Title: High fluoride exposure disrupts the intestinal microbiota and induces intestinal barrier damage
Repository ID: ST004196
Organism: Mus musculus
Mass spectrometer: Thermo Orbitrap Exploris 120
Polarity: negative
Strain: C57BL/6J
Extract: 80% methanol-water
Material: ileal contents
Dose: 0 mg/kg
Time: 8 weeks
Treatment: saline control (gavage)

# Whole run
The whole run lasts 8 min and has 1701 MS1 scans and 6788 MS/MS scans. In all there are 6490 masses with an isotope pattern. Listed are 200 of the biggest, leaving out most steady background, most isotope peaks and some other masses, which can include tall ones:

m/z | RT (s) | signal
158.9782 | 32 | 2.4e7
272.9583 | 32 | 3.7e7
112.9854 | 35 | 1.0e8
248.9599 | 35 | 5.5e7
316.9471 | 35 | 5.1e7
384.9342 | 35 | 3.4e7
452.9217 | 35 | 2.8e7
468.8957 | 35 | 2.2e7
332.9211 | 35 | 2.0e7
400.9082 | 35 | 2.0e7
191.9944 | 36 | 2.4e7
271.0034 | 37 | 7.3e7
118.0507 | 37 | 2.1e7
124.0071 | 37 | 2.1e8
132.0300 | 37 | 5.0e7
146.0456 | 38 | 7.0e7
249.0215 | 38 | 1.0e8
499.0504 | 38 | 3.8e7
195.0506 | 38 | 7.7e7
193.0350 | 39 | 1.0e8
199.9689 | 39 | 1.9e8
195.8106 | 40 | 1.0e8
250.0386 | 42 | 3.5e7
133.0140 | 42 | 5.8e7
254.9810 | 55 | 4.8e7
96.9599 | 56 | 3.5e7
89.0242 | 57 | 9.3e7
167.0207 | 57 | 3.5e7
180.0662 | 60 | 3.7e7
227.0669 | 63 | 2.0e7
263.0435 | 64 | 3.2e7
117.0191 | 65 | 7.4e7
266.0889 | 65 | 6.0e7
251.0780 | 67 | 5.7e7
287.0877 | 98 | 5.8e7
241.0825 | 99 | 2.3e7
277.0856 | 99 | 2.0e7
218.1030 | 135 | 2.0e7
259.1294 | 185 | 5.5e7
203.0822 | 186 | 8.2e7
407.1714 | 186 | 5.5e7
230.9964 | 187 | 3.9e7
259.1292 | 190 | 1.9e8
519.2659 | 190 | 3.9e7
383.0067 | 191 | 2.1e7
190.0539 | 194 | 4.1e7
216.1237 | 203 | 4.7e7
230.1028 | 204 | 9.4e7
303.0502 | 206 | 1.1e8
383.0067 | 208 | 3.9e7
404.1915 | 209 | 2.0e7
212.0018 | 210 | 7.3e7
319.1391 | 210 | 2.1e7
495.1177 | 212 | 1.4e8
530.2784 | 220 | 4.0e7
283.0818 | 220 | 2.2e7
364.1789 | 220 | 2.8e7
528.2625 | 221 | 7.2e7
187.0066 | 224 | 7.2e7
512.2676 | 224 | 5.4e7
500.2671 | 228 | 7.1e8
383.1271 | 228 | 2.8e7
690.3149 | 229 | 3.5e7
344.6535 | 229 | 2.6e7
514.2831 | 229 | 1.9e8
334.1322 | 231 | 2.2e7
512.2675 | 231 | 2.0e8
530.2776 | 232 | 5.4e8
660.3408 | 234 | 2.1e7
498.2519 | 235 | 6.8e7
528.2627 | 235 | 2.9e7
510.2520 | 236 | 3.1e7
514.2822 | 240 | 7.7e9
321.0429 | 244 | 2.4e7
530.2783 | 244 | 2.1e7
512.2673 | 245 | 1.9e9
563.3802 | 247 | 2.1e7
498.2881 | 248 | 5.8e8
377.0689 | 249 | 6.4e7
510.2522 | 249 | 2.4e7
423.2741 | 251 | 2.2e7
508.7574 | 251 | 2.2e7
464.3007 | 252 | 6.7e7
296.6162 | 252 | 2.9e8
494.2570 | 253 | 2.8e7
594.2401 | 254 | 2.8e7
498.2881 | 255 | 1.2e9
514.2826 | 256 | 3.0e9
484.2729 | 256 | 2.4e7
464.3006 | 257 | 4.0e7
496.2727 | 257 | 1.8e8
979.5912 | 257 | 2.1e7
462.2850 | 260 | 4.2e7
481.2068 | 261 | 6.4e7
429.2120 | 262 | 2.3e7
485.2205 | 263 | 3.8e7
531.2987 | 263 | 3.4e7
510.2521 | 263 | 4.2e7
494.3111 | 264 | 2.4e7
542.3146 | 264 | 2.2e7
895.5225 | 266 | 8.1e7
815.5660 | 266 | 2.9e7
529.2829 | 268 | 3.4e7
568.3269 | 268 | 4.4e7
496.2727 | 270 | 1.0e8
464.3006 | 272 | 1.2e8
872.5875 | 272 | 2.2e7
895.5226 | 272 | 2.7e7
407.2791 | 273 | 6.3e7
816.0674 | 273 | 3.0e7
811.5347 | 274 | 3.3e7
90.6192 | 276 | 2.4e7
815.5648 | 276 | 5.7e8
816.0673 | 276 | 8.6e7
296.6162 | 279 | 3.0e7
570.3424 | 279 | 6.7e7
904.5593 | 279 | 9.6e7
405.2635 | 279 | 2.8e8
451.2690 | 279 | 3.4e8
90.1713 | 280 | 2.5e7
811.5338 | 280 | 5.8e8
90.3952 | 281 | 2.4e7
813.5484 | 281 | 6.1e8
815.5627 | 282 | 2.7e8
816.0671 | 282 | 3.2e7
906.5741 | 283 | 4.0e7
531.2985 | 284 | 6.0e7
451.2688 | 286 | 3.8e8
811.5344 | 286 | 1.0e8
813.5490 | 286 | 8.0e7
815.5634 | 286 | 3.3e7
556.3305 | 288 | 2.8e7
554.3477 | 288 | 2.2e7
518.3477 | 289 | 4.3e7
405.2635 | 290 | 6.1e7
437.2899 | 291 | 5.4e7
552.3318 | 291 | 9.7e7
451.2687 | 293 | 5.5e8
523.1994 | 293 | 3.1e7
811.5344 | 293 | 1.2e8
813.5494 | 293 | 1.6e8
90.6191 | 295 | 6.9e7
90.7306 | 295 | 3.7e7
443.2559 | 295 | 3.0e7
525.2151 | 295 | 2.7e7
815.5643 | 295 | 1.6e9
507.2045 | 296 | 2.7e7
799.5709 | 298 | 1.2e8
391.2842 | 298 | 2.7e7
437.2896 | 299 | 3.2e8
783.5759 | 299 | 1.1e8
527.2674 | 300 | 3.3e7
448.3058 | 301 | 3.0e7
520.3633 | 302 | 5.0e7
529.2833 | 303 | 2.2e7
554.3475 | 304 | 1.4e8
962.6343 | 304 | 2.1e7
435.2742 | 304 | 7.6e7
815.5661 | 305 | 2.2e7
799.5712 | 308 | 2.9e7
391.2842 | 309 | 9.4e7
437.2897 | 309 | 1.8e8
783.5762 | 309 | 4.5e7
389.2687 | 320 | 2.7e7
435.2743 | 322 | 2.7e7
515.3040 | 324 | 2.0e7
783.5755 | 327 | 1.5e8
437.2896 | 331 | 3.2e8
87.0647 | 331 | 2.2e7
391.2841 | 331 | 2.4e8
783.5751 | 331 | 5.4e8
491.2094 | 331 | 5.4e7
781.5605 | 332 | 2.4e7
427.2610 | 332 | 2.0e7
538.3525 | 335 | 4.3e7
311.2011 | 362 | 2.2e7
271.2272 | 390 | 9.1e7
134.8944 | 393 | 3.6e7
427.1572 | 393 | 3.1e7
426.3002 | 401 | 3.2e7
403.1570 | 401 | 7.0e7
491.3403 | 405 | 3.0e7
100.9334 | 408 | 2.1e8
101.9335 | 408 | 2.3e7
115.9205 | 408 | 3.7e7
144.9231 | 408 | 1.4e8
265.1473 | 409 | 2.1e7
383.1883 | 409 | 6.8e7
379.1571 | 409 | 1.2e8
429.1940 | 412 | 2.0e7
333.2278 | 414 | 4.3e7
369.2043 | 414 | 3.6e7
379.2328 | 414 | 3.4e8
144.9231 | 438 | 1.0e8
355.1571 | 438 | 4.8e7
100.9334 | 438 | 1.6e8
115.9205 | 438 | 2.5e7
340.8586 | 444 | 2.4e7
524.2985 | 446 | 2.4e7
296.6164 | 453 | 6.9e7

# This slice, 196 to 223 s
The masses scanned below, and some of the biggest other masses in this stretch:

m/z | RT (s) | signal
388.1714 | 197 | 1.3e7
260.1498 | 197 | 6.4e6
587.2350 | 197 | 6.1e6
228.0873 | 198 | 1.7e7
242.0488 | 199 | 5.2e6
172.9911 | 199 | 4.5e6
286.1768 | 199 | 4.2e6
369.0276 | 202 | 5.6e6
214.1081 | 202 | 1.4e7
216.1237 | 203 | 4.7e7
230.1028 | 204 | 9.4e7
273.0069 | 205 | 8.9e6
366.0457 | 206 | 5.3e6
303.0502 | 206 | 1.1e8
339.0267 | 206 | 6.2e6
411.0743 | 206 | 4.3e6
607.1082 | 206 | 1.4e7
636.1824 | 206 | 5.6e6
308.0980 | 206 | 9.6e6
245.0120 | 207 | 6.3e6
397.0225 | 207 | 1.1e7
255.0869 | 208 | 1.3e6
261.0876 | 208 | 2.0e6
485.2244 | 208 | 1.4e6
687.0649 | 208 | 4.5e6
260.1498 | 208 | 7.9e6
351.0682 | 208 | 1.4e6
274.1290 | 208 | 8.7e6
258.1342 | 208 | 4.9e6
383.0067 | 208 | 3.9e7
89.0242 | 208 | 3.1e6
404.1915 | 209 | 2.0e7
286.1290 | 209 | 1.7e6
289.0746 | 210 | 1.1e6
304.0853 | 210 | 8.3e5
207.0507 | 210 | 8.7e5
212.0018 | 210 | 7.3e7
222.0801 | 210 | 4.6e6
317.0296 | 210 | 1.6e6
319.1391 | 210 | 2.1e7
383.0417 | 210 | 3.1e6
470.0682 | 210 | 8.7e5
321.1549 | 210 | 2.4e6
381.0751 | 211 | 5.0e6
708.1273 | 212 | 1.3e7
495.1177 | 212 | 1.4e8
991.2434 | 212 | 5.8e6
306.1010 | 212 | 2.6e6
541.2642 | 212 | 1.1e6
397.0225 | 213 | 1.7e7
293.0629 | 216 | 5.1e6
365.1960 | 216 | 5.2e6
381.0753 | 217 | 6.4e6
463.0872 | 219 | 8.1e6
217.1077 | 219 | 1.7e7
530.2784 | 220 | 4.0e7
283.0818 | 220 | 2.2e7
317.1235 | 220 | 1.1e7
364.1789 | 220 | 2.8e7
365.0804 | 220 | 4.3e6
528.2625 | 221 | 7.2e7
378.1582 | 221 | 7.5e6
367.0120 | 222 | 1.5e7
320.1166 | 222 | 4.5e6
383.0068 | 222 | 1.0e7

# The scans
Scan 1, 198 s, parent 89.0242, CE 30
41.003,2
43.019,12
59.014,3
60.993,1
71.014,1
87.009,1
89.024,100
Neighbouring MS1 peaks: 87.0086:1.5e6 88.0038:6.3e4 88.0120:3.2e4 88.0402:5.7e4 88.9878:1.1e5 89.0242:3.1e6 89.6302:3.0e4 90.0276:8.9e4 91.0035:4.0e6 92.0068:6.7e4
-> Ion formula C3H5O3-; adduct and structure open. Possibly formed in the source. Confidence 1.00.
Peaks: 41.003 = C2HO- (loss of CH4O2); 43.019 = C2H3O- (loss of CH2O2); 59.014 = C2H3O2- (loss of CH2O); 60.993 = CHO3- (loss of C2H4); 71.014 = C3H3O2- (loss of H2O); 89.024 = C3H5O3- precursor

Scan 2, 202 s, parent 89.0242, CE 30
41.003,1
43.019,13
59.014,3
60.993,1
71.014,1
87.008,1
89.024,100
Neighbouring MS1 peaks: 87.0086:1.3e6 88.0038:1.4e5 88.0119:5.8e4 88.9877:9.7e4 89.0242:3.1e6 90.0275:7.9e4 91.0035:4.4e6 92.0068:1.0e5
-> Ion formula C3H5O3-; adduct and structure open. Possibly formed in the source. Confidence 1.00.
Peaks: 41.003 = C2HO- (loss of CH4O2); 43.019 = C2H3O- (loss of CH2O2); 59.014 = C2H3O2- (loss of CH2O); 60.993 = CHO3- (loss of C2H4); 71.014 = C3H3O2- (loss of H2O); 89.024 = C3H5O3- precursor

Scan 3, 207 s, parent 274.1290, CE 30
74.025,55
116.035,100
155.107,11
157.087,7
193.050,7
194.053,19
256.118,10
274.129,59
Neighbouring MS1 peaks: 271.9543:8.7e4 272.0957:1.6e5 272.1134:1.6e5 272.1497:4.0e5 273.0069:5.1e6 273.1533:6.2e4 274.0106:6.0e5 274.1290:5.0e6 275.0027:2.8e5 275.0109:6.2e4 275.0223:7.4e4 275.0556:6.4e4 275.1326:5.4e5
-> Likely formula C12H21NO6 ([M-H]-, ion C12H20NO6-). Confidence 1.00. Likely class: Carboxylic acids and derivatives.
Chance of each structure for C12H21NO6 [M-H]-: 0.18 O=C(O)CCCCCCC(O)CC(=O)NCC(=O)O (in silico); 0.82 not listed
Peaks: 74.025 = C2H4NO2-; 116.035 = C4H6NO3- (loss of C8H14O3); 155.107 = C9H15O2- (loss of C3H5NO4); 157.087 = C8H13O3- (loss of C4H7NO3); 193.050 = C10H9O4-; 256.118 = C12H18NO5- (loss of H2O); 274.129 = C12H20NO6- precursor

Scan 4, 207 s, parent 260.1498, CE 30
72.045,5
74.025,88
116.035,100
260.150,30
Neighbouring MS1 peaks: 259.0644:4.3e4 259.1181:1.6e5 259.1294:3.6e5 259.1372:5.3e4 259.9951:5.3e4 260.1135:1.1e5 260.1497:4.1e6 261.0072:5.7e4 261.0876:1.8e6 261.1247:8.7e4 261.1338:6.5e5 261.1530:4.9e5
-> Likely formula C12H23NO5 ([M-H]-, ion C12H22NO5-). Confidence 0.99. Likely class: Carboxylic acids and derivatives.
Peaks: 72.045 = C3H6NO- (loss of C9H16O4); 74.025 = C2H4NO2- (loss of C10H18O3); 116.035 = C4H6NO3- (loss of C8H16O2); 260.150 = C12H22NO5- precursor

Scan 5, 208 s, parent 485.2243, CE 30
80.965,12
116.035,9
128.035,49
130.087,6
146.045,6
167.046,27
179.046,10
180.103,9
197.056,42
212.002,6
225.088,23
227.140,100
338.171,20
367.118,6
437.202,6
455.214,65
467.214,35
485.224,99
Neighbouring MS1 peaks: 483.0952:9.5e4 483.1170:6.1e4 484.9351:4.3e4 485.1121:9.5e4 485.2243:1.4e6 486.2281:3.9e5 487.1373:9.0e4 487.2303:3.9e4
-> Likely formula C21H34N4O9 ([M-H]-, ion C21H33N4O9-). Confidence 0.99.
Peaks: 116.035 = C4H6NO3-; 128.035 = C5H6NO3-; 130.087 = C6H12NO2-; 146.045 = C5H8NO4-; 167.046 = C7H7N2O3-; 179.046 = C8H7N2O3-; 180.103 = C10H14NO2-; 197.056 = C8H9N2O4-; 225.088 = C10H13N2O4-; 227.140 = C11H19N2O3-; 338.171 = C16H24N3O5- (loss of C5H9NO4); 437.202 = C20H29N4O7- (loss of CH4O2); 455.214 = C20H31N4O8- (loss of CH2O); 467.214 = C21H31N4O8- (loss of H2O); 485.224 = C21H33N4O9- precursor

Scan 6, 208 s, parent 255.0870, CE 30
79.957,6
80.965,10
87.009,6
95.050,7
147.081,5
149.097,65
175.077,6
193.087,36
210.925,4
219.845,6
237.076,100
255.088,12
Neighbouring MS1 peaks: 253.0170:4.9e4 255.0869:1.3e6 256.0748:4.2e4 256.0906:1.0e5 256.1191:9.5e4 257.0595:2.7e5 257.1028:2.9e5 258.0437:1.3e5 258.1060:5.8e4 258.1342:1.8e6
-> Ion formula C12H15O6-; adduct and structure open. Confidence 1.00.
Peaks: 87.009 = C3H3O3- (loss of C9H12O3); 95.050 = C6H7O- (loss of C6H8O5); 147.081 = C10H11O- (loss of C2H4O5); 149.097 = C10H13O- (loss of C2H2O5); 175.077 = C11H11O2- (loss of CH4O4); 193.087 = C11H13O3- (loss of CH2O3); 237.076 = C12H13O5- (loss of H2O); 255.088 = C12H15O6- precursor

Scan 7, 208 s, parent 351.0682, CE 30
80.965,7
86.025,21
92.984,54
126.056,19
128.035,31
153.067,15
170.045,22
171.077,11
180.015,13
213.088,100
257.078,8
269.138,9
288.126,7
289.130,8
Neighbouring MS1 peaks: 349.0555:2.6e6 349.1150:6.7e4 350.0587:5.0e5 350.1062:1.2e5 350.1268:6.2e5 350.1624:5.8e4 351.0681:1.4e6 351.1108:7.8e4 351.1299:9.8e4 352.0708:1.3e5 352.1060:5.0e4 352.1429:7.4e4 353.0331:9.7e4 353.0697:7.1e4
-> Likely formula C12H20N2O6S2 ([M-H]-, ion C12H19N2O6S2-). Confidence 0.99. Likely class: Carboxylic acids and derivatives.
Peaks: 80.965 = HO3S-; 86.025 = C3H4NO2-; 126.056 = C6H8NO2-; 128.035 = C5H6NO3-; 153.067 = C7H9N2O2- (loss of C5H10O4S2); 170.045 = C7H8NO4- (loss of C5H11NO2S2); 171.077 = C7H11N2O3- (loss of C5H8O3S2); 180.015 = C5H10NO2S2- (loss of C7H9NO4); 213.088 = C9H13N2O4- (loss of C3H6O2S2)

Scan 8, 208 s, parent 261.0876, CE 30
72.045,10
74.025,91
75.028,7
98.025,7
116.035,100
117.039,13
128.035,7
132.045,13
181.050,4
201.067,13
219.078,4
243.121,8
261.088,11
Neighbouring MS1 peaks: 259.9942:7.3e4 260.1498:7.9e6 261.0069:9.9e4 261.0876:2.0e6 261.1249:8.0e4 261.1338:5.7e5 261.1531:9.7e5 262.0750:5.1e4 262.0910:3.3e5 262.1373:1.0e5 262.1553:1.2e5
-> Ion formula C13H13N2O4-; adduct and structure open. Confidence 1.00.
Peaks: 72.045 = C3H6NO- (loss of C10H7NO3); 74.025 = C2H4NO2- (loss of C11H9NO2); 98.025 = C4H4NO2- (loss of C9H9NO2); 116.035 = C4H6NO3- (loss of C9H7NO); 128.035 = C5H6NO3- (loss of C8H7NO); 132.045 = C8H6NO- (loss of C5H7NO3); 181.050 = C9H9O4- (loss of C4H4N2); 201.067 = C11H9N2O2- (loss of C2H4O2); 261.088 = C13H13N2O4- precursor

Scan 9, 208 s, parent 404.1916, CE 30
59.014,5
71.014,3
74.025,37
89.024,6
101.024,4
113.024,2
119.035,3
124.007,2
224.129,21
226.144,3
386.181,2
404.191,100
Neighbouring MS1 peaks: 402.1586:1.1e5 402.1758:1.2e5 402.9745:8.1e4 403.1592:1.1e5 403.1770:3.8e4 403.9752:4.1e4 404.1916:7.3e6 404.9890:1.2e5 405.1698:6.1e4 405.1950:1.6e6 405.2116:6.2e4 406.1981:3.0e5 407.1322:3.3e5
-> Ion formula C18H30NO9-; adduct and structure open. Confidence 0.98.
Peaks: 59.014 = C2H3O2-; 71.014 = C3H3O2-; 74.025 = C2H4NO2-; 89.024 = C3H5O3-; 101.024 = C4H5O3-; 113.024 = C5H5O3-; 119.035 = C4H7O4-; 224.129 = C12H18NO3- (loss of C6H12O6); 226.144 = C12H20NO3- (loss of C6H10O6); 386.181 = C18H28NO8- (loss of H2O); 404.191 = C18H30NO9- precursor

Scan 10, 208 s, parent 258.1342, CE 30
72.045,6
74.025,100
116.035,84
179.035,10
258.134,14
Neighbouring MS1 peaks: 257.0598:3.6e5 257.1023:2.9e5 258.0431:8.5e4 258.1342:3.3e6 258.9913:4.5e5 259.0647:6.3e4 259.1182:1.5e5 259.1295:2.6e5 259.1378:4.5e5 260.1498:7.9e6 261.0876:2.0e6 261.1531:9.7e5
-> Likely formula C12H21NO5 ([M-H]-, ion C12H20NO5-). Confidence 0.99. Likely class: Carboxylic acids and derivatives.
Peaks: 72.045 = C3H6NO- (loss of C9H14O4); 74.025 = C2H4NO2- (loss of C10H16O3); 116.035 = C4H6NO3- (loss of C8H14O2); 258.134 = C12H20NO5- precursor

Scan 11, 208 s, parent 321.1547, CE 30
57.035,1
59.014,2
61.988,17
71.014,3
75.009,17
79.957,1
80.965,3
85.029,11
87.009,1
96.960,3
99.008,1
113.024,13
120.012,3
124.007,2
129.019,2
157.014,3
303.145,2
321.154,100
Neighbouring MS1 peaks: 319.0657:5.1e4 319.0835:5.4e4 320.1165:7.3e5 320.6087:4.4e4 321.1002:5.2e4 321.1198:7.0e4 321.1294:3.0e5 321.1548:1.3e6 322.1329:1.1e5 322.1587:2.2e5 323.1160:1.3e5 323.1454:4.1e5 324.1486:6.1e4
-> Ion formula C14H25O8-; adduct and structure open. Confidence 1.00.
Peaks: 57.035 = C3H5O-; 59.014 = C2H3O2-; 71.014 = C3H3O2-; 75.009 = C2H3O3-; 85.029 = C4H5O2-; 87.009 = C3H3O3-; 99.008 = C4H3O3-; 113.024 = C5H5O3-; 129.019 = C5H5O4- (loss of C9H20O4); 157.014 = C6H5O5-; 303.145 = C14H23O7- (loss of H2O); 321.154 = C14H25O8- precursor

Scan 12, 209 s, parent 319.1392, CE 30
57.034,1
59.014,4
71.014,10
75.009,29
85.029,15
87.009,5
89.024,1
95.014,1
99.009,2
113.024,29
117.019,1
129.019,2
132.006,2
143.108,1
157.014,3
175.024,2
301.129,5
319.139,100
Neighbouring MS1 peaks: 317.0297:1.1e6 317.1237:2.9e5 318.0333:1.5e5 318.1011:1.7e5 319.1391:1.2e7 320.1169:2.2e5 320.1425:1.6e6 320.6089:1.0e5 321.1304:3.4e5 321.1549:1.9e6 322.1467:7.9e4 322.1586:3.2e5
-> Ion formula C14H23O8-; adduct and structure open. Confidence 1.00.
Peaks: 57.034 = C3H5O-; 59.014 = C2H3O2-; 71.014 = C3H3O2-; 75.009 = C2H3O3-; 85.029 = C4H5O2-; 87.009 = C3H3O3-; 89.024 = C3H5O3-; 95.014 = C5H3O2-; 99.009 = C4H3O3-; 113.024 = C5H5O3-; 117.019 = C4H5O4-; 129.019 = C5H5O4- (loss of C9H18O4); 143.108 = C8H15O2- (loss of C6H8O6); 157.014 = C6H5O5- (loss of C8H18O3); 175.024 = C6H7O6- (loss of C8H16O2); 301.129 = C14H21O7- (loss of H2O); 319.139 = C14H23O8- precursor

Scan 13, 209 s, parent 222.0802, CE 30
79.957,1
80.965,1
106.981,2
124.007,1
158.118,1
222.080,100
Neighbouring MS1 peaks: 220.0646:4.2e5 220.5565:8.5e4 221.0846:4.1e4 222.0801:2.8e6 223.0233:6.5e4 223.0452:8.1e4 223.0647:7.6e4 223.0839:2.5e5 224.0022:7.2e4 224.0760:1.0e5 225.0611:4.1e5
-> Likely formula C8H17NO4S ([M-H]-, ion C8H16NO4S-). Confidence 1.00. Likely class: Fatty Acyls.
Chance of each structure for C8H17NO4S [M-H]-: 0.13 hexanoyltaurine, CCCCCC(=O)NCCS(=O)(=O)O; 0.87 not listed
Peaks: 80.965 = HO3S- (loss of C8H15NO); 106.981 = C2H3O3S- (loss of C6H13NO); 124.007 = C2H6NO3S- (loss of C6H10O); 158.118 = C8H16NO2- (loss of O2S); 222.080 = C8H16NO4S- precursor

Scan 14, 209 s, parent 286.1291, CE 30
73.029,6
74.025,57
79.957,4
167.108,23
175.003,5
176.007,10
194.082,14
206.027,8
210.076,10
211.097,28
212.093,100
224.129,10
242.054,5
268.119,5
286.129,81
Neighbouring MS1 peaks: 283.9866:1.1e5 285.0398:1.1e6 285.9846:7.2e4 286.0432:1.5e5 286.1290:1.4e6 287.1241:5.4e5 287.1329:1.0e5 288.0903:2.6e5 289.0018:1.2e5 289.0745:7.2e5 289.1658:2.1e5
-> Ion formula C13H20NO6-; adduct and structure open. Confidence 1.00. Likely class: Carboxylic acids and derivatives.
Peaks: 73.029 = C3H5O2-; 74.025 = C2H4NO2-; 167.108 = C10H15O2- (loss of C3H5NO4); 194.082 = C10H12NO3- (loss of C3H8O3); 210.076 = C10H12NO4- (loss of C3H8O2); 211.097 = C11H15O4- (loss of C2H5NO2); 212.093 = C10H14NO4- (loss of C3H6O2); 224.129 = C12H18NO3- (loss of CH2O3); 268.119 = C13H18NO5- (loss of H2O); 286.129 = C13H20NO6- precursor

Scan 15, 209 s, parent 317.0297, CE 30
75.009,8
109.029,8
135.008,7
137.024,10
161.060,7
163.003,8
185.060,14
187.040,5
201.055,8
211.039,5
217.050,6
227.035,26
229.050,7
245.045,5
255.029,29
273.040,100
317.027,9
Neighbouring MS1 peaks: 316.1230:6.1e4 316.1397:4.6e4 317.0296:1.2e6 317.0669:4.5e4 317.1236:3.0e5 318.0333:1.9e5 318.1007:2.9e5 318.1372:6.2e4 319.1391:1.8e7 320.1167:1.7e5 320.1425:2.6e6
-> Likely formula C15H10O8 ([M-H]-, ion C15H9O8-). Confidence 0.99.
Peaks: 137.024 = C7H5O3- (loss of C8H4O5); 185.060 = C12H9O2- (loss of C3O6); 187.040 = C11H7O3- (loss of C4H2O5); 201.055 = C12H9O3- (loss of C3O5); 211.039 = C13H7O3- (loss of C2H2O5); 217.050 = C12H9O4- (loss of C3O4); 227.035 = C13H7O4- (loss of C2H2O4); 229.050 = C13H9O4- (loss of C2O4); 245.045 = C13H9O5- (loss of C2O3); 273.040 = C14H9O6- (loss of CO2); 317.027 = C15H9O8- precursor

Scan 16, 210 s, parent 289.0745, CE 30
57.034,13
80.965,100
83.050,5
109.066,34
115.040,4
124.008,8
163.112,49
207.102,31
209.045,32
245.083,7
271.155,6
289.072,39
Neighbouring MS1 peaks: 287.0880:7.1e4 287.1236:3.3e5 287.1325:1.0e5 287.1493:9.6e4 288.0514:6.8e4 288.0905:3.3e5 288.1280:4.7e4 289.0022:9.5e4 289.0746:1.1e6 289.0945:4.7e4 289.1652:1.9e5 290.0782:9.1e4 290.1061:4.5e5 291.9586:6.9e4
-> Ion formula probably C12H17O6S-. Confidence 0.51.
Peaks: 57.034 = C3H5O-; 80.965 = HO3S-; 83.050 = C5H7O-; 109.066 = C7H9O- (loss of C5H8O5S); 115.040 = C5H7O3- (loss of C7H10O3S); 163.112 = C11H15O- (loss of CH2O5S); 207.102 = C12H15O3- (loss of H2O3S); 209.045 = C10H9O5-; 289.072 = C12H17O6S- precursor

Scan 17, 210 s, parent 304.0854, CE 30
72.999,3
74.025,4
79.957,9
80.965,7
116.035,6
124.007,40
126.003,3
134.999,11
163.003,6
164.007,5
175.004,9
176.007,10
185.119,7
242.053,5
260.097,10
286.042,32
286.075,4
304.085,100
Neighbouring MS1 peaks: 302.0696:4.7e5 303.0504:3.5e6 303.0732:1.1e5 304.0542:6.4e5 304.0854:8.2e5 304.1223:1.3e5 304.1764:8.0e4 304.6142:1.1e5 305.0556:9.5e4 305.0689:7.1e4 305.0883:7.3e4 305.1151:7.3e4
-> Likely formula C12H19NO6S ([M-H]-, ion C12H18NO6S-). Confidence 0.92. Likely class: Carboxylic acids and derivatives. This scan alone may not settle the call. The spectrum may be mixed.
Chance of each structure for C12H19NO6S [M-H]-: 0.17 NC(CSC(C=CCCCC(=O)O)CC(=O)O)C(=O)O (in silico); 0.83 not listed
Peaks: 74.025 = C2H4NO2-; 80.965 = HO3S-; 116.035 = C4H6NO3- (loss of C8H12O3S); 124.007 = C2H6NO3S- (loss of C10H12O3); 126.003 = CH4NO6- (loss of C11H14S); 185.119 = C10H17O3- (loss of C2HNO3S); 260.097 = C11H18NO4S- (loss of CO2); 286.075 = C12H16NO5S- (loss of H2O); 304.085 = C12H18NO6S- precursor

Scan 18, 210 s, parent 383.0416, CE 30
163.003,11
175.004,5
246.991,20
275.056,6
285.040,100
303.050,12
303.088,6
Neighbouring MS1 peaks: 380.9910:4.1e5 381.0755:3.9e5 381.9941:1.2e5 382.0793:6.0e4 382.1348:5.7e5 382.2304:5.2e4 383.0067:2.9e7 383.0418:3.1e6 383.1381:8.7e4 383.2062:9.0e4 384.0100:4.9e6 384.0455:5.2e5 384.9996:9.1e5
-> Ranked ion formulas (unconfirmed): C11H17N2O9P2- 0.08. The spectrum may be mixed.

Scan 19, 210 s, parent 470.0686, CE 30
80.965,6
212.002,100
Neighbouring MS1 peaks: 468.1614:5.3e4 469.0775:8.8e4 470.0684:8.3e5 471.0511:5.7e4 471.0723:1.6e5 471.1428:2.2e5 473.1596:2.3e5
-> Ranked ion formulas (unconfirmed): C18H20N3O8S2- 0.58. Top candidate: [M-H]- of C18H21N3O8S2. Under C18H20N3O8S2-: fragment formulas: 212.002 C8H6NO4S-, 80.965 HO3S-.

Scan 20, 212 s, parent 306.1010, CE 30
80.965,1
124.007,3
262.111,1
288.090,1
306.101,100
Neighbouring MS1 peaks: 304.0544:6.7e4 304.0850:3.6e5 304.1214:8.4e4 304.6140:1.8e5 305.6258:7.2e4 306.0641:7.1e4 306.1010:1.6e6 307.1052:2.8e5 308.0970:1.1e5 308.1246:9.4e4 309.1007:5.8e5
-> Likely formula C12H21NO6S ([M-H]-, ion C12H20NO6S-). Confidence 0.90. Likely class: Fatty Acyls.
Peaks: 80.965 = HO3S-; 124.007 = C2H6NO3S- (loss of C10H14O3); 262.111 = C11H20NO4S- (loss of CO2); 288.090 = C12H18NO5S- (loss of H2O); 306.101 = C12H20NO6S- precursor

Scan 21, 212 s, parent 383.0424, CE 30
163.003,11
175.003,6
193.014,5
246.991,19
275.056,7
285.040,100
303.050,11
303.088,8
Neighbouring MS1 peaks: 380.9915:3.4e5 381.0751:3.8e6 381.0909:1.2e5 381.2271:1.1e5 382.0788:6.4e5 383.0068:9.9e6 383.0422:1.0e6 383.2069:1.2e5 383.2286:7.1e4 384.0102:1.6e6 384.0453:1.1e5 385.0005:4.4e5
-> Likely formula C16H16O9S ([M-H]-, ion C16H15O9S-). This scan alone may not settle the call. Confidence 0.86. The spectrum may be mixed.
Peaks: 193.014 = C9H5O5- (loss of C7H10O4S); 246.991 = C8H7O7S- (loss of C8H8O2); 275.056 = C14H11O6- (loss of C2H4O3S); 285.040 = C15H9O6-; 303.050 = C15H11O7- (loss of CH4O2S); 303.088 = C16H15O6- (loss of SO3)

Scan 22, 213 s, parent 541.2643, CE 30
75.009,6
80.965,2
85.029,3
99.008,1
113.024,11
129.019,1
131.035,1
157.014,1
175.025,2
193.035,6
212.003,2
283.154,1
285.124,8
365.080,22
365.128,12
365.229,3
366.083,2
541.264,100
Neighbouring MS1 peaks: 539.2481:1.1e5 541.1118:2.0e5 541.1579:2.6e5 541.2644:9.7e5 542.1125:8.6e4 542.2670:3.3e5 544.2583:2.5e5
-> Likely formula C27H42O11 ([M-H]-, ion C27H41O11-).

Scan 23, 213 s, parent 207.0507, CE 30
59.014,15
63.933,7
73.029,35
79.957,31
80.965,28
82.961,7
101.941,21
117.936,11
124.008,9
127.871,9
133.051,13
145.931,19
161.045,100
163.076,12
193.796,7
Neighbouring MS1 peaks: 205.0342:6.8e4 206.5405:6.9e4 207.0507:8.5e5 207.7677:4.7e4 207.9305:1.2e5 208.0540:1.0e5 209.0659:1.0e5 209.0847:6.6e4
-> Ion formula C7H11O7-; adduct and structure open. This scan alone may not settle the call. Confidence 0.97.
Peaks: 59.014 = C2H3O2- (loss of C5H8O5); 73.029 = C3H5O2- (loss of C4H6O5); 133.051 = C5H9O4- (loss of C2H2O3); 161.045 = C6H9O5- (loss of CH2O2)

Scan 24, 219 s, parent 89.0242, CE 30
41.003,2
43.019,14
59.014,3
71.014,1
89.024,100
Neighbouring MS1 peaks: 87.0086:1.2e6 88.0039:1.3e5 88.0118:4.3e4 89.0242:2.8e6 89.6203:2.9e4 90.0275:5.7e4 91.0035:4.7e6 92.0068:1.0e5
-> Ion formula C3H5O3-; adduct and structure open. Possibly formed in the source. Confidence 1.00.
Peaks: 41.003 = C2HO- (loss of CH4O2); 43.019 = C2H3O- (loss of CH2O2); 59.014 = C2H3O2- (loss of CH2O); 71.014 = C3H3O2- (loss of H2O); 89.024 = C3H5O3- precursor

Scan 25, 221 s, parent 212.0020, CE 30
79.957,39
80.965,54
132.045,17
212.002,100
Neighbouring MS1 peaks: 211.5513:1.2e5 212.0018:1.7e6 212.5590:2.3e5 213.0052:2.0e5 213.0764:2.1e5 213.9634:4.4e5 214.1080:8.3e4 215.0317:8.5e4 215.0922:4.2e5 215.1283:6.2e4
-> [M-H]- of C8H7NO4S; best candidate, uncertain: Indoxyl sulfate, O=S(=O)(O)Oc1c[nH]c2ccccc12. Confidence 0.64. Likely class: Organic sulfuric acids and derivatives.
Chance of each structure for C8H7NO4S [M-H]-: 0.64 Indoxyl sulfate, O=S(=O)(O)Oc1c[nH]c2ccccc12; 0.03 O=S(=O)(O)Oc1ccc2[nH]ccc2c1 (in silico); 0.33 not listed
Peaks: 80.965 = HO3S- (loss of C8H5NO); 132.045 = C8H6NO- (loss of SO3); 212.002 = C8H6NO4S- precursor

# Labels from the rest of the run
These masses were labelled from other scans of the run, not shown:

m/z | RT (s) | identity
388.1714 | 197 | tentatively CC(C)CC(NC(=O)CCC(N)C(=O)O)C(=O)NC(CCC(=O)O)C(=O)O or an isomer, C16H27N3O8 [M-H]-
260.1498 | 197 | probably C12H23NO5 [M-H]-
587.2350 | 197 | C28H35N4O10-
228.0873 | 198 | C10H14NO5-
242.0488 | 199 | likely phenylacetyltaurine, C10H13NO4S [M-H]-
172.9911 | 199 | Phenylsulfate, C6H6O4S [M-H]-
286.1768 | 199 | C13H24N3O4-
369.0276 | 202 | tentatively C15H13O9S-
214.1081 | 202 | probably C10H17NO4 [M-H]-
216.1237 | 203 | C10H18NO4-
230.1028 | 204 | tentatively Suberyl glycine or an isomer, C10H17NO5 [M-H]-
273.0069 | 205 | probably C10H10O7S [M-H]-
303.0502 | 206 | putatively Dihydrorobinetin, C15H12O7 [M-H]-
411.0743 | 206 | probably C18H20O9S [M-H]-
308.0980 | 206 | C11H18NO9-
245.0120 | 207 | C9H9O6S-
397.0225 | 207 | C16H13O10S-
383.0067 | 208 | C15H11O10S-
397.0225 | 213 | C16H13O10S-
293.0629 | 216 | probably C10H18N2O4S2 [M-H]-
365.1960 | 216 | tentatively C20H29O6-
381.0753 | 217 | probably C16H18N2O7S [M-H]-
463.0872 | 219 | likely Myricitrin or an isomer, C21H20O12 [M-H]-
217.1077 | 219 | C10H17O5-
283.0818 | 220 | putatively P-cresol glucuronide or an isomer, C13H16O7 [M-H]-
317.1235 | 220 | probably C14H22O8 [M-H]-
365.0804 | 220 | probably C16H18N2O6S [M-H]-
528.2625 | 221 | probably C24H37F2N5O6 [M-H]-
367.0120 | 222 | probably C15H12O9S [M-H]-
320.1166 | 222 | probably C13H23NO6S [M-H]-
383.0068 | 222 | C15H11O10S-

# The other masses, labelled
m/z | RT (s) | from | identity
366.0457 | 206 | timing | probably [M+NO3]- of the molecule that gives 303.0502 (putatively Dihydrorobinetin)
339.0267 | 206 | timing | probably [M+Cl]- of the molecule that gives 303.0502 (putatively Dihydrorobinetin)
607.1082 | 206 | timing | probably [2M-H]- of the molecule that gives 303.0502 (putatively Dihydrorobinetin)
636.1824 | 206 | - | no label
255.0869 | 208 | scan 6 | C12H15O6-
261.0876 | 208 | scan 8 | C13H13N2O4-
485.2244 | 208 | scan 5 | probably C21H34N4O9 [M-H]-
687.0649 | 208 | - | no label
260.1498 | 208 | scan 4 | probably C12H23NO5 [M-H]-
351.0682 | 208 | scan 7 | probably C12H20N2O6S2 [M-H]-
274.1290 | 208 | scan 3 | probably C12H21NO6 [M-H]-
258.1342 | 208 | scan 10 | probably C12H21NO5 [M-H]-
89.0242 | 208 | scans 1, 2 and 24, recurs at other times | C3H5O3- (perhaps background, or a peak's tail)
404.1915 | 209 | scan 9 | C18H30NO9-
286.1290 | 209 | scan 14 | C13H20NO6-
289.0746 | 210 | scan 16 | tentatively C12H17O6S-
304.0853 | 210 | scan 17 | probably C12H19NO6S [M-H]- (the spectrum may be mixed)
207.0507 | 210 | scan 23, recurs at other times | probably C7H11O7- (perhaps background, or a peak's tail)
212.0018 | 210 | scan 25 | tentatively Indoxyl sulfate, C8H7NO4S [M-H]-
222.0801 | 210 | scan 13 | probably C8H17NO4S [M-H]-
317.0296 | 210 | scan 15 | probably C15H10O8 [M-H]-
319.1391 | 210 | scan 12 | C14H23O8-
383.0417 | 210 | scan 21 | probably C16H16O9S [M-H]- (the spectrum may be mixed)
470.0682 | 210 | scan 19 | no label
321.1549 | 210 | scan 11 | C14H25O8-
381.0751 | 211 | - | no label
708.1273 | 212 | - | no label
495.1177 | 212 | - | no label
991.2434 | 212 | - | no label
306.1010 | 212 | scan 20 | probably C12H21NO6S [M-H]-
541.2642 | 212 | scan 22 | probably C27H42O11 [M-H]-
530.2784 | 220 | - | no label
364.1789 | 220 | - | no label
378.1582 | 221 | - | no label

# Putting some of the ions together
- At 206 s, 4 masses probably come from one molecule, putatively Dihydrorobinetin (C15H12O7): 303.0502 [M-H]-, 339.0267 [M+Cl]-, 366.0457 [M+NO3]- and 607.1082 [2M-H]-.